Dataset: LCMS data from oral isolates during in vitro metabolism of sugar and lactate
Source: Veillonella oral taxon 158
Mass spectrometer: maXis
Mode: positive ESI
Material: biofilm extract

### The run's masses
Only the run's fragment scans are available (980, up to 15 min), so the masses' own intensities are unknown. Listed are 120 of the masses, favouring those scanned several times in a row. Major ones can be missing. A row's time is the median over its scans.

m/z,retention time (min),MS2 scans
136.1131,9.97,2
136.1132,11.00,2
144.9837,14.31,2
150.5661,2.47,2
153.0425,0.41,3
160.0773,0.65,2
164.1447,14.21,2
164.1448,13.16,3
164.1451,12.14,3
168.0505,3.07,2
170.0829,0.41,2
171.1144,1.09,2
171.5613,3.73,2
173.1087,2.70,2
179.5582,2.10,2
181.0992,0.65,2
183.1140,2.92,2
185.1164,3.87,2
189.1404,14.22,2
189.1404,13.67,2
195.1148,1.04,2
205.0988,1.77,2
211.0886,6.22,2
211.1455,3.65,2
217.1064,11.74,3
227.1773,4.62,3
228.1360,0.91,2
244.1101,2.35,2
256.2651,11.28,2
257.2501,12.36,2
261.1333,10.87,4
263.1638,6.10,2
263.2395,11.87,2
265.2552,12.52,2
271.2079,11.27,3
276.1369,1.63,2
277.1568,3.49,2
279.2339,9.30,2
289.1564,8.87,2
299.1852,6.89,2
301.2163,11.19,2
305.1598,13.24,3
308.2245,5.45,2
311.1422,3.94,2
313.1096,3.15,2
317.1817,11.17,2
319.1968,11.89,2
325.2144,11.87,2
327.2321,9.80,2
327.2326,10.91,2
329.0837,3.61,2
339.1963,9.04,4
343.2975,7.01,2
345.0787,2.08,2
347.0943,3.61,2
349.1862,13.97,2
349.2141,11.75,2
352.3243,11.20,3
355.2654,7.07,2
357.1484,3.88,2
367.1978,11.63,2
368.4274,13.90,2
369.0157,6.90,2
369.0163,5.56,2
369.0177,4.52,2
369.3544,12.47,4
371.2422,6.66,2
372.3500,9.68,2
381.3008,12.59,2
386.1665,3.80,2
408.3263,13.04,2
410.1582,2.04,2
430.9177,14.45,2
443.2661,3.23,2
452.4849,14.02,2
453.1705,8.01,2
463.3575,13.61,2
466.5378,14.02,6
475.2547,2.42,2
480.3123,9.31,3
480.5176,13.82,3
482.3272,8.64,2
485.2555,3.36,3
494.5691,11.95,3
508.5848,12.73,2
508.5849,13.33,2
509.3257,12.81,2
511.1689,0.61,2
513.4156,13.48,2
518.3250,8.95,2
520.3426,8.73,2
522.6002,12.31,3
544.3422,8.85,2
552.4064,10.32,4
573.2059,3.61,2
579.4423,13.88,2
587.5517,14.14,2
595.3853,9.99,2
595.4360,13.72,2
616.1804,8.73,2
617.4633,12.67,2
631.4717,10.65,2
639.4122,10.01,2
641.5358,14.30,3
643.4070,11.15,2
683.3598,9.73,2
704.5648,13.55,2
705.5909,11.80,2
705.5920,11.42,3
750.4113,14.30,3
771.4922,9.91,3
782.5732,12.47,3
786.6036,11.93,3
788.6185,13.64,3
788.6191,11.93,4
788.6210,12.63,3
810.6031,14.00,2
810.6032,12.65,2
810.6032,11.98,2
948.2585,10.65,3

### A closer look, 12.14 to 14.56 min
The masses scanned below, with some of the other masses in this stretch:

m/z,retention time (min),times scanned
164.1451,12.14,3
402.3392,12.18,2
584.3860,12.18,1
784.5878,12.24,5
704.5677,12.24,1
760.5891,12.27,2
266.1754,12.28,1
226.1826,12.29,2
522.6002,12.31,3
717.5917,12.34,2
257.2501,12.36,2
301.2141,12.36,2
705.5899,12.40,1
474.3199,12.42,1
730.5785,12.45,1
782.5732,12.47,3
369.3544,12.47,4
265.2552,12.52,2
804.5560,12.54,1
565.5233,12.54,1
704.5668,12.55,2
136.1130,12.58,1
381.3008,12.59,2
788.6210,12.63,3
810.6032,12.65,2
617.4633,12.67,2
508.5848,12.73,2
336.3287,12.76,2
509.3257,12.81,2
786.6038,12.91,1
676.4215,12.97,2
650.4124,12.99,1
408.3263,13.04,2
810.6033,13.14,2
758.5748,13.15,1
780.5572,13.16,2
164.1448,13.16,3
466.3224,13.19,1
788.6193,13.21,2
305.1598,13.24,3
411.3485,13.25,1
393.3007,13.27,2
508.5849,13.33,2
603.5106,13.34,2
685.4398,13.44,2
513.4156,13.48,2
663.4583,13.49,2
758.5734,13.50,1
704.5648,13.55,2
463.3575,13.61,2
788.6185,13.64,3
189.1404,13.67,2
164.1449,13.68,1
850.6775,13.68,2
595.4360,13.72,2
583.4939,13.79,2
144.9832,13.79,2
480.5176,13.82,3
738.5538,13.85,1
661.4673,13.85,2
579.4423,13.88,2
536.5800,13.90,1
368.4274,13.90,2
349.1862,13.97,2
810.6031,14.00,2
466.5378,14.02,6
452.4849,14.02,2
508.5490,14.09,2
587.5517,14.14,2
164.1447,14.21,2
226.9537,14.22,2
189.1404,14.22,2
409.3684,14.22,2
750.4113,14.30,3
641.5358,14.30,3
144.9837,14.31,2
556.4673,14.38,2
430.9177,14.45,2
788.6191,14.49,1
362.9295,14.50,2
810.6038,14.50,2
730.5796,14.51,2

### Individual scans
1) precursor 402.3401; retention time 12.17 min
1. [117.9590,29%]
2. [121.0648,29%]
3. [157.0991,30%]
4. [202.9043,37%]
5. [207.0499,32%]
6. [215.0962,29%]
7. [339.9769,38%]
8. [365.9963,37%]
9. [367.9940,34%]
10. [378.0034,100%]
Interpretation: Best ion formula, uncertain: C26H44NO2+. A better scan would help confirm this. Much of the strong signal is not assigned to this ion.

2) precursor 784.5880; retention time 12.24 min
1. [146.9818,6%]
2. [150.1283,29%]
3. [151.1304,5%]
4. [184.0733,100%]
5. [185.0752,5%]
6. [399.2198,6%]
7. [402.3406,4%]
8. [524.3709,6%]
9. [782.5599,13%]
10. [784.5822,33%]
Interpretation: Assigned ions: 524.3709 C26H55NO7P+, 150.1283 C10H16N+. C44H83NO8P+; most likely C44H82NO8P as [M+H]+. No structure assigned. Estimated probability 0.98.

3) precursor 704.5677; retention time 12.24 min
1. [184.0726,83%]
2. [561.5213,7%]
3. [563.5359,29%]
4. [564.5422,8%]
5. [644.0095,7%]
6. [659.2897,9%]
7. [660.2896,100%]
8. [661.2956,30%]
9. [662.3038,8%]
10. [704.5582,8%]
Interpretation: Best ion formula, uncertain: C39H79NO7P+. A better scan would help confirm this.

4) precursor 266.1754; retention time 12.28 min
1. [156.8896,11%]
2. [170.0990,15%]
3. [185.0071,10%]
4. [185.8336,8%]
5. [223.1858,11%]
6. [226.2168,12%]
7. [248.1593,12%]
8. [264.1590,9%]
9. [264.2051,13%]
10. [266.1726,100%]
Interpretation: Best ion formula, uncertain: C13H25NNaO3+. Another ion of the same compound would help confirm this.

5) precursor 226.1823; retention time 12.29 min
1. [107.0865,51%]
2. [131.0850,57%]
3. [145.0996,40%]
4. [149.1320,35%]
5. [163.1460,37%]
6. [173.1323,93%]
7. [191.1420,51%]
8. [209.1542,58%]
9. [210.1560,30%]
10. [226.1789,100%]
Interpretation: Assigned product ions: 209.1542 C13H21O2+, 173.1323 C13H17+, 131.0850 C10H11+, 107.0865 C8H11+. Best ion formula, uncertain: C13H24NO2+. Estimated probability 0.80.

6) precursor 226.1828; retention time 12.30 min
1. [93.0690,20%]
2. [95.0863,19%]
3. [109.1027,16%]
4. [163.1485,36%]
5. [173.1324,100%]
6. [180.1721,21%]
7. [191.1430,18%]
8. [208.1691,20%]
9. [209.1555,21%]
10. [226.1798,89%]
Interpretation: Mass differences fit NH3 to 209.1555, H2O to 208.1691, H2O + NH3 to 191.1430. Best ion formula, uncertain: C13H24NO2+. Estimated probability 0.80.

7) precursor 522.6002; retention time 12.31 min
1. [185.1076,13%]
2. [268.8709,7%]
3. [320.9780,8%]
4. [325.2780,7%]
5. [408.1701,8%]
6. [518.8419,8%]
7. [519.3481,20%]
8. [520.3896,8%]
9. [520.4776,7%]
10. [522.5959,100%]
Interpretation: Best ion formula, uncertain: C36H76N+. A better scan would help confirm this.

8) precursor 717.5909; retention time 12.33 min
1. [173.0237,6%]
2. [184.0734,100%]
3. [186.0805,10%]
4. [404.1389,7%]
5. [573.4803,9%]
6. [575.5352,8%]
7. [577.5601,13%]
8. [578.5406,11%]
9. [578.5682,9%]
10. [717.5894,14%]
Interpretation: [M+H]+ of SM 35:1;O2, C40H81N2O6P (rule-based lipid annotation). Only the total of carbons and double bonds is known.

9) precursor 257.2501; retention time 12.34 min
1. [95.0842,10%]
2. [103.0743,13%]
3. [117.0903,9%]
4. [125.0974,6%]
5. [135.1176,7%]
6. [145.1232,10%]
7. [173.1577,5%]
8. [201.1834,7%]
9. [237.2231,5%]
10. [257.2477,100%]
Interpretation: Fragments: 145.1232 C8H17O2+, 103.0743 C5H11O2+, 95.0842 C7H11+. Best ion formula, uncertain: C16H33O2+.

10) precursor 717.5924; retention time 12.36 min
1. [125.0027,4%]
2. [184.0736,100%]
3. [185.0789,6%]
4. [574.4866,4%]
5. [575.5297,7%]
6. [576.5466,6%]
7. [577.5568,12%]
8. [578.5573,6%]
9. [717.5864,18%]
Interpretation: Fragments are those of a sphingomyelin. Mass fits SM 35:1;O2, C40H81N2O6P, as [M+H]+. Sum composition; the individual chains are not resolved.

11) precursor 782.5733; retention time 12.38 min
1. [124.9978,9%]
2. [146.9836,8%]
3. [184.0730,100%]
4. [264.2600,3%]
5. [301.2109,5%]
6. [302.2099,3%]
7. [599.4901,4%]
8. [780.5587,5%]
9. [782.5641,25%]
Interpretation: The ion is C42H82NNaO8P+. Estimated probability 0.93. Class: Glycerophospholipids. Another ion of the same compound would help confirm this.

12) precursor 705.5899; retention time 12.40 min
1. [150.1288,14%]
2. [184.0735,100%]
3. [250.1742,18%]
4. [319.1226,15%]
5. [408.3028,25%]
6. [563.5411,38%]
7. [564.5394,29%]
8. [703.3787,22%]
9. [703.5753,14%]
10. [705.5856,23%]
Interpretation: sphingomyelin; SM 34:0;O2; C39H81N2O6P; [M+H]+.

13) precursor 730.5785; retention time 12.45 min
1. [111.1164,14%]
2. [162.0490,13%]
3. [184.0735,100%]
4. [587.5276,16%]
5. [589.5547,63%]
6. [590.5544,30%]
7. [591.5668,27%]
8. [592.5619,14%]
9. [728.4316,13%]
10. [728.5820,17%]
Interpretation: Fragment formulas: 589.5547 C39H73O3+, 111.1164 C8H15+. Best ion formula, uncertain: C41H81NO7P+. Estimated probability 0.58.

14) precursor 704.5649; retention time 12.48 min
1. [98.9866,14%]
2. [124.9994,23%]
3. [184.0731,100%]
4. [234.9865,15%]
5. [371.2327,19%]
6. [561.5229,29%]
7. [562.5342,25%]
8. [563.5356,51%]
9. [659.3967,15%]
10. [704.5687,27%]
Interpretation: Fragments: 562.5342 C33H73NO3P+, 561.5229 C37H69O3+. ether phosphatidylcholine; PC O-31:1; C39H78NO7P; [M+H]+. Only the total of carbons and double bonds is known.

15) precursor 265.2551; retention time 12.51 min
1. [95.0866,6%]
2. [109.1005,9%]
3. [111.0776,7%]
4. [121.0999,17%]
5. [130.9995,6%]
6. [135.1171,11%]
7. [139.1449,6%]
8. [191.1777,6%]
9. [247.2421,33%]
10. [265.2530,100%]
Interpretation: Assigned product ions: 247.2421 C18H31+, 135.1171 C10H15+, 121.0999 C9H13+. The ion is C18H33O+. Estimated probability 0.97.

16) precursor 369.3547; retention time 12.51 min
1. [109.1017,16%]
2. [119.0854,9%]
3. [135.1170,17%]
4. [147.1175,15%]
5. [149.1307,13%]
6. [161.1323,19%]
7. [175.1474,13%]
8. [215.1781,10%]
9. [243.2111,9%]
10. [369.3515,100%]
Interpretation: Peaks explained: 161.1323 C12H17+, 135.1170 C10H15+, 109.1017 C8H13+. The ion is C27H45+. Estimated probability 1.00. Class: Steroids and steroid derivatives.

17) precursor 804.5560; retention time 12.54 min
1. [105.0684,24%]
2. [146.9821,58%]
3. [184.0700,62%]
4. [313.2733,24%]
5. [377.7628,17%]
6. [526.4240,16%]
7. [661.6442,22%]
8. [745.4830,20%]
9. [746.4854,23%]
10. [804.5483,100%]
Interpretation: The ion is C44H80NNaO8P+. Another ion of the same compound would help confirm this. Estimated probability 0.95.

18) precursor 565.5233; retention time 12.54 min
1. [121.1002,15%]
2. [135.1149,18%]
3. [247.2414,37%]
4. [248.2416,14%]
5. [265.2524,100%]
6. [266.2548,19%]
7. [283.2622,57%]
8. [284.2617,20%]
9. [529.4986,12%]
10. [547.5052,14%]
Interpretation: The ion is C36H69O4+. Estimated probability 1.00.

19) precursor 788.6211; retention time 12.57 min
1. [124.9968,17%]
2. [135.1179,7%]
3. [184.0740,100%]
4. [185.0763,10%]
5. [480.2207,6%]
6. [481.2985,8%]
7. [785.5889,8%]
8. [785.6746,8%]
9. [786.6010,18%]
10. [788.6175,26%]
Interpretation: phosphatidylcholine; PC 36:1; C44H86NO8P; [M+H]+.

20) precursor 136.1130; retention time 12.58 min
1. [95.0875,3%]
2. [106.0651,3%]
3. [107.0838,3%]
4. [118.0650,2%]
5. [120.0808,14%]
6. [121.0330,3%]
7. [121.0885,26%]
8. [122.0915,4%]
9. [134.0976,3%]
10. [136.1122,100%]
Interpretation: Fragments: 120.0808 C8H10N+, 107.0838 C8H11+, 106.0651 C7H8N+. The ion is C9H14N+. Estimated probability 1.00.

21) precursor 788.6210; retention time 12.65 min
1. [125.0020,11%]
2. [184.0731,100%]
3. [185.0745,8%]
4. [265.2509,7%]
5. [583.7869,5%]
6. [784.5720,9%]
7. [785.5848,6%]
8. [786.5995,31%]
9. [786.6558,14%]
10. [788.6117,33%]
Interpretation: Fragments are those of a phosphatidylcholine. Mass fits PC 36:1, C44H86NO8P, as [M+H]+.

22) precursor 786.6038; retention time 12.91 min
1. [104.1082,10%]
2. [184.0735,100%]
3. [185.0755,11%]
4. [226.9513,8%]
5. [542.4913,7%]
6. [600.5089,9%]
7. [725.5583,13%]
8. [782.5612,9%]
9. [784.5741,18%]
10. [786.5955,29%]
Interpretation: The ion is C44H85NO8P+. Estimated probability 0.98.

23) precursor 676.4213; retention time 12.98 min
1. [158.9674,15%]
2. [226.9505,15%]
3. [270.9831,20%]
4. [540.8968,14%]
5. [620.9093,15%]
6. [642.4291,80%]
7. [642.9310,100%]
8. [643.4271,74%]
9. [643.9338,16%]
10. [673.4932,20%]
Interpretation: Mass differences fit H2S to 642.4291. Formula: undetermined. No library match.

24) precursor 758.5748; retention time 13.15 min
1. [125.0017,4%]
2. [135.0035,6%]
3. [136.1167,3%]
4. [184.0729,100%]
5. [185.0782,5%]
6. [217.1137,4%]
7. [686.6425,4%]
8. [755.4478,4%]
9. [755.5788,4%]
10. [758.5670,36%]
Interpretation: phosphatidylcholine; PC 34:2; C42H80NO8P; [M+H]+.

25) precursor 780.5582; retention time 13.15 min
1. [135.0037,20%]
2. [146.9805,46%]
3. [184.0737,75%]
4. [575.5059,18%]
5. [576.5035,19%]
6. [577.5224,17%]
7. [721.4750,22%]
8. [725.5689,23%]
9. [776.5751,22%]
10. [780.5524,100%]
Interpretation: Comes out with scan 24, and the two masses fit one molecule, C42H80NO8P, as [M+H]+ there and [M+Na]+ here. So this ion is probably C42H80NNaO8P+.

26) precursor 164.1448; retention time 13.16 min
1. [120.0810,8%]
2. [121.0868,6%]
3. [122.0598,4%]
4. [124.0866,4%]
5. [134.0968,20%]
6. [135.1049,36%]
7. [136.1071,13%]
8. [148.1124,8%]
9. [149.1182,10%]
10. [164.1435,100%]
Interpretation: Fragments: 134.0968 C9H12N+, 120.0810 C8H10N+. C11H18N+; most likely C11H17N as [M+H]+. No structure assigned. Estimated probability 0.96.

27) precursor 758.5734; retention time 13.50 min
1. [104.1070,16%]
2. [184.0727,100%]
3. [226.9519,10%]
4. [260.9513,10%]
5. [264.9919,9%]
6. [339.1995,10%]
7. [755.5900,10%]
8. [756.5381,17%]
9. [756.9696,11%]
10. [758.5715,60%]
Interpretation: Assigned ions: 184.0727 C5H15NO4P+, 104.1070 C5H14NO+. [M+H]+ of PC 34:2, C42H80NO8P (rule-based lipid annotation). Only the total of carbons and double bonds is known.

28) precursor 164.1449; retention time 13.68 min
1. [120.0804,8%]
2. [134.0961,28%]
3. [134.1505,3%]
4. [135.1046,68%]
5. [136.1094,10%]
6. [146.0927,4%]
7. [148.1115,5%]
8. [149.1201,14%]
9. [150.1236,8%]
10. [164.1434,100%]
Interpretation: Assigned product ions: 148.1115 C10H14N+, 134.0961 C9H12N+, 120.0804 C8H10N+. C11H18N+; most likely C11H17N as [M+H]+. No structure assigned. Estimated probability 0.98.

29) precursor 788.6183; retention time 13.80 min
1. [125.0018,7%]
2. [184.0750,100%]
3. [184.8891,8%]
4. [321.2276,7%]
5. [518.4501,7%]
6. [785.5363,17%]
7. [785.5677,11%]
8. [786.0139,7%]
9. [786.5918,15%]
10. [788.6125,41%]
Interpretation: Level 3: PC 36:1 | C44H86NO8P | [M+H]+.

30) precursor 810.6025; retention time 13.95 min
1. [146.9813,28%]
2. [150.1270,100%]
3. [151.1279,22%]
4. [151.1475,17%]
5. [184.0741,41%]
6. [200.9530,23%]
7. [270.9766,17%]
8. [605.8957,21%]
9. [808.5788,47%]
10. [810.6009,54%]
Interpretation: Assigned ions: 151.1475 C11H19+, 150.1270 C10H16N+. C46H85NO8P+; most likely C46H84NO8P as [M+H]+. No structure assigned.

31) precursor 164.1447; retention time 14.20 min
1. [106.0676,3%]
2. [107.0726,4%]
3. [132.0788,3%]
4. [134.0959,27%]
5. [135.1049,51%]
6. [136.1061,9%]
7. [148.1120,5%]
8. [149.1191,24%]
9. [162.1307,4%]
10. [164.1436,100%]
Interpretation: Assigned product ions: 148.1120 C10H14N+, 134.0959 C9H12N+. C11H18N+; most likely C11H17N as [M+H]+. No structure assigned. Estimated probability 0.99.

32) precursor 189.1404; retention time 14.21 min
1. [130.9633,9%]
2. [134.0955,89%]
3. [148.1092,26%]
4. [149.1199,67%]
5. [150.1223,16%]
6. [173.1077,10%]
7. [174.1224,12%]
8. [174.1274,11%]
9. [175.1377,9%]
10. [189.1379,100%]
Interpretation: Peaks explained: 173.1077 C11H13N2+, 134.0955 C9H12N+. The ion is C12H17N2+. Estimated probability 0.99.

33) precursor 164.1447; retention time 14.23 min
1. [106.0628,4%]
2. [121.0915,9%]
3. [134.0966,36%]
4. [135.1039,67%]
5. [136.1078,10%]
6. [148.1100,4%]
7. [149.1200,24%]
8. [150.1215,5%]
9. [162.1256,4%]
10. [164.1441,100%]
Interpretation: Assigned product ions: 148.1100 C10H14N+, 134.0966 C9H12N+. C11H18N+; most likely C11H17N as [M+H]+. No structure assigned. Estimated probability 0.98.

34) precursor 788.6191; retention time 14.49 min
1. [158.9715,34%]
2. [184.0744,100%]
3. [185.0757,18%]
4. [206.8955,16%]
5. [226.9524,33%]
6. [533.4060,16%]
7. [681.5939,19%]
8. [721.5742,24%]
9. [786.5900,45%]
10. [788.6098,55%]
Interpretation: Level 3: PC 36:1 | C44H86NO8P | [M+H]+.

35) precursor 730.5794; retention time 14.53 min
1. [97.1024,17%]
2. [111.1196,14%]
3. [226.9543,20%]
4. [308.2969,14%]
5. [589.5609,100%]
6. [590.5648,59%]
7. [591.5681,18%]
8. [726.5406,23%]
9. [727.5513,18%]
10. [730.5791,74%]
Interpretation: Assigned ions: 590.5648 C35H77NO3P+, 97.1024 C7H13+. The ion is C41H81NO7P+. Estimated probability 0.96.

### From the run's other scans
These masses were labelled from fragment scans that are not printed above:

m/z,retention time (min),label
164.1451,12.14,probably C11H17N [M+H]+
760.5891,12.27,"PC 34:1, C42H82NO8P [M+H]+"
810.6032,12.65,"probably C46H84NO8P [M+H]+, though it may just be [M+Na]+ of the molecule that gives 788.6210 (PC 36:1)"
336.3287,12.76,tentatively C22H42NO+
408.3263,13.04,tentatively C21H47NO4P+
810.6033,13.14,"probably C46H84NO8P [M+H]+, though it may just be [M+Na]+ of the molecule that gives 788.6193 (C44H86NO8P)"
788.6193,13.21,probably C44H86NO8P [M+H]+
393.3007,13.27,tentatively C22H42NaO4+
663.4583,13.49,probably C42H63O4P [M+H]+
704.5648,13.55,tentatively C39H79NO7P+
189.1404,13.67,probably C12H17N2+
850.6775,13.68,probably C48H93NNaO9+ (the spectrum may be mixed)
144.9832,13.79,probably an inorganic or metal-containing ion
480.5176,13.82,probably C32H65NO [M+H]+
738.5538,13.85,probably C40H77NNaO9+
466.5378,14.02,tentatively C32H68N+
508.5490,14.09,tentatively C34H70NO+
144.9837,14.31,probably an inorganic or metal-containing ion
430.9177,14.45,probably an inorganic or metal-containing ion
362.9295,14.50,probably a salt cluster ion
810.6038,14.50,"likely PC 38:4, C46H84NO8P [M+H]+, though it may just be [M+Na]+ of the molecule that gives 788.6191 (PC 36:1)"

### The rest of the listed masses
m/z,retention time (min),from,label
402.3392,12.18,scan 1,tentatively C26H44NO2+ (the spectrum may be mixed)
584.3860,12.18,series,"probably a PEG-type polymer or detergent, in a series with steps of C2H4O"
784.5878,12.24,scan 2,probably C44H82NO8P [M+H]+
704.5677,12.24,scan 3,tentatively C39H79NO7P+
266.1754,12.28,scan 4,tentatively C13H25NNaO3+
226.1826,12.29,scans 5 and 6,tentatively C13H24NO2+
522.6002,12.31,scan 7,tentatively C36H76N+
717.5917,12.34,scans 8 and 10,"SM 35:1;O2, C40H81N2O6P [M+H]+"
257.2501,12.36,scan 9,tentatively C16H33O2+
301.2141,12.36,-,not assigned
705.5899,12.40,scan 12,"SM 34:0;O2, C39H81N2O6P [M+H]+"
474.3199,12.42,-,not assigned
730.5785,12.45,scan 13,tentatively C41H81NO7P+
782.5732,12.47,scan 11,probably C42H82NNaO8P+
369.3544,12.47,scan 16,C27H45+
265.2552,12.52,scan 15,C18H33O+
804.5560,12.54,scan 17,probably C44H80NNaO8P+
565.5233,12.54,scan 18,C36H69O4+
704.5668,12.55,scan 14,"PC O-31:1, C39H78NO7P [M+H]+"
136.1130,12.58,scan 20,C9H14N+
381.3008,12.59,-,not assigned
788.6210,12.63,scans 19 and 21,"PC 36:1, C44H86NO8P [M+H]+"
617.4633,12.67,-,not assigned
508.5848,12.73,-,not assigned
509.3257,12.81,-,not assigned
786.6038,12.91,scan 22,C44H85NO8P+
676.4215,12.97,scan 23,not assigned
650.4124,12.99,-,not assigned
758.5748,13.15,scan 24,"PC 34:2, C42H80NO8P [M+H]+"
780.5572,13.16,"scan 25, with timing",probably [M+Na]+ of the molecule that gives 758.5748 (PC 34:2)
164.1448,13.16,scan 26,probably C11H17N [M+H]+
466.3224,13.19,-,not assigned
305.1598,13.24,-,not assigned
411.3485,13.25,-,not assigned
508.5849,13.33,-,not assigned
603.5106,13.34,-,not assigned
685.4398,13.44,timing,probably [M+Na]+ of the molecule that gives 663.4583 (C42H63O4P)
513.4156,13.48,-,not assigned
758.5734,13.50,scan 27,"PC 34:2, C42H80NO8P [M+H]+"
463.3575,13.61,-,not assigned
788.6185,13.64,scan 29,"PC 36:1, C44H86NO8P [M+H]+"
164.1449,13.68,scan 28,probably C11H17N [M+H]+
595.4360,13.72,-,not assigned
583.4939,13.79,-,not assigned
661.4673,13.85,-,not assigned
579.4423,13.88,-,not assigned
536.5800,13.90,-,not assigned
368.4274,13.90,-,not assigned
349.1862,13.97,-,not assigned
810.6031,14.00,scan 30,probably C46H84NO8P [M+H]+
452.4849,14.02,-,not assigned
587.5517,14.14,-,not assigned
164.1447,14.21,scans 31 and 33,probably C11H17N [M+H]+
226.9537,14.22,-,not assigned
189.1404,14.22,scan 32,C12H17N2+
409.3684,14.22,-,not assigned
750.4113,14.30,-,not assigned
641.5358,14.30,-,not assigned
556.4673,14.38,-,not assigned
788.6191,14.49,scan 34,"PC 36:1, C44H86NO8P [M+H]+"
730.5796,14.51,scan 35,C41H81NO7P+

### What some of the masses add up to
- At 13.15 min, 2 masses probably come from one molecule, PC 34:2 (C42H80NO8P): 758.5748 [M+H]+ and 780.5572 [M+Na]+.
- At 13.49 min, 2 masses probably come from one molecule, C42H63O4P: 663.4583 [M+H]+ and 685.4398 [M+Na]+.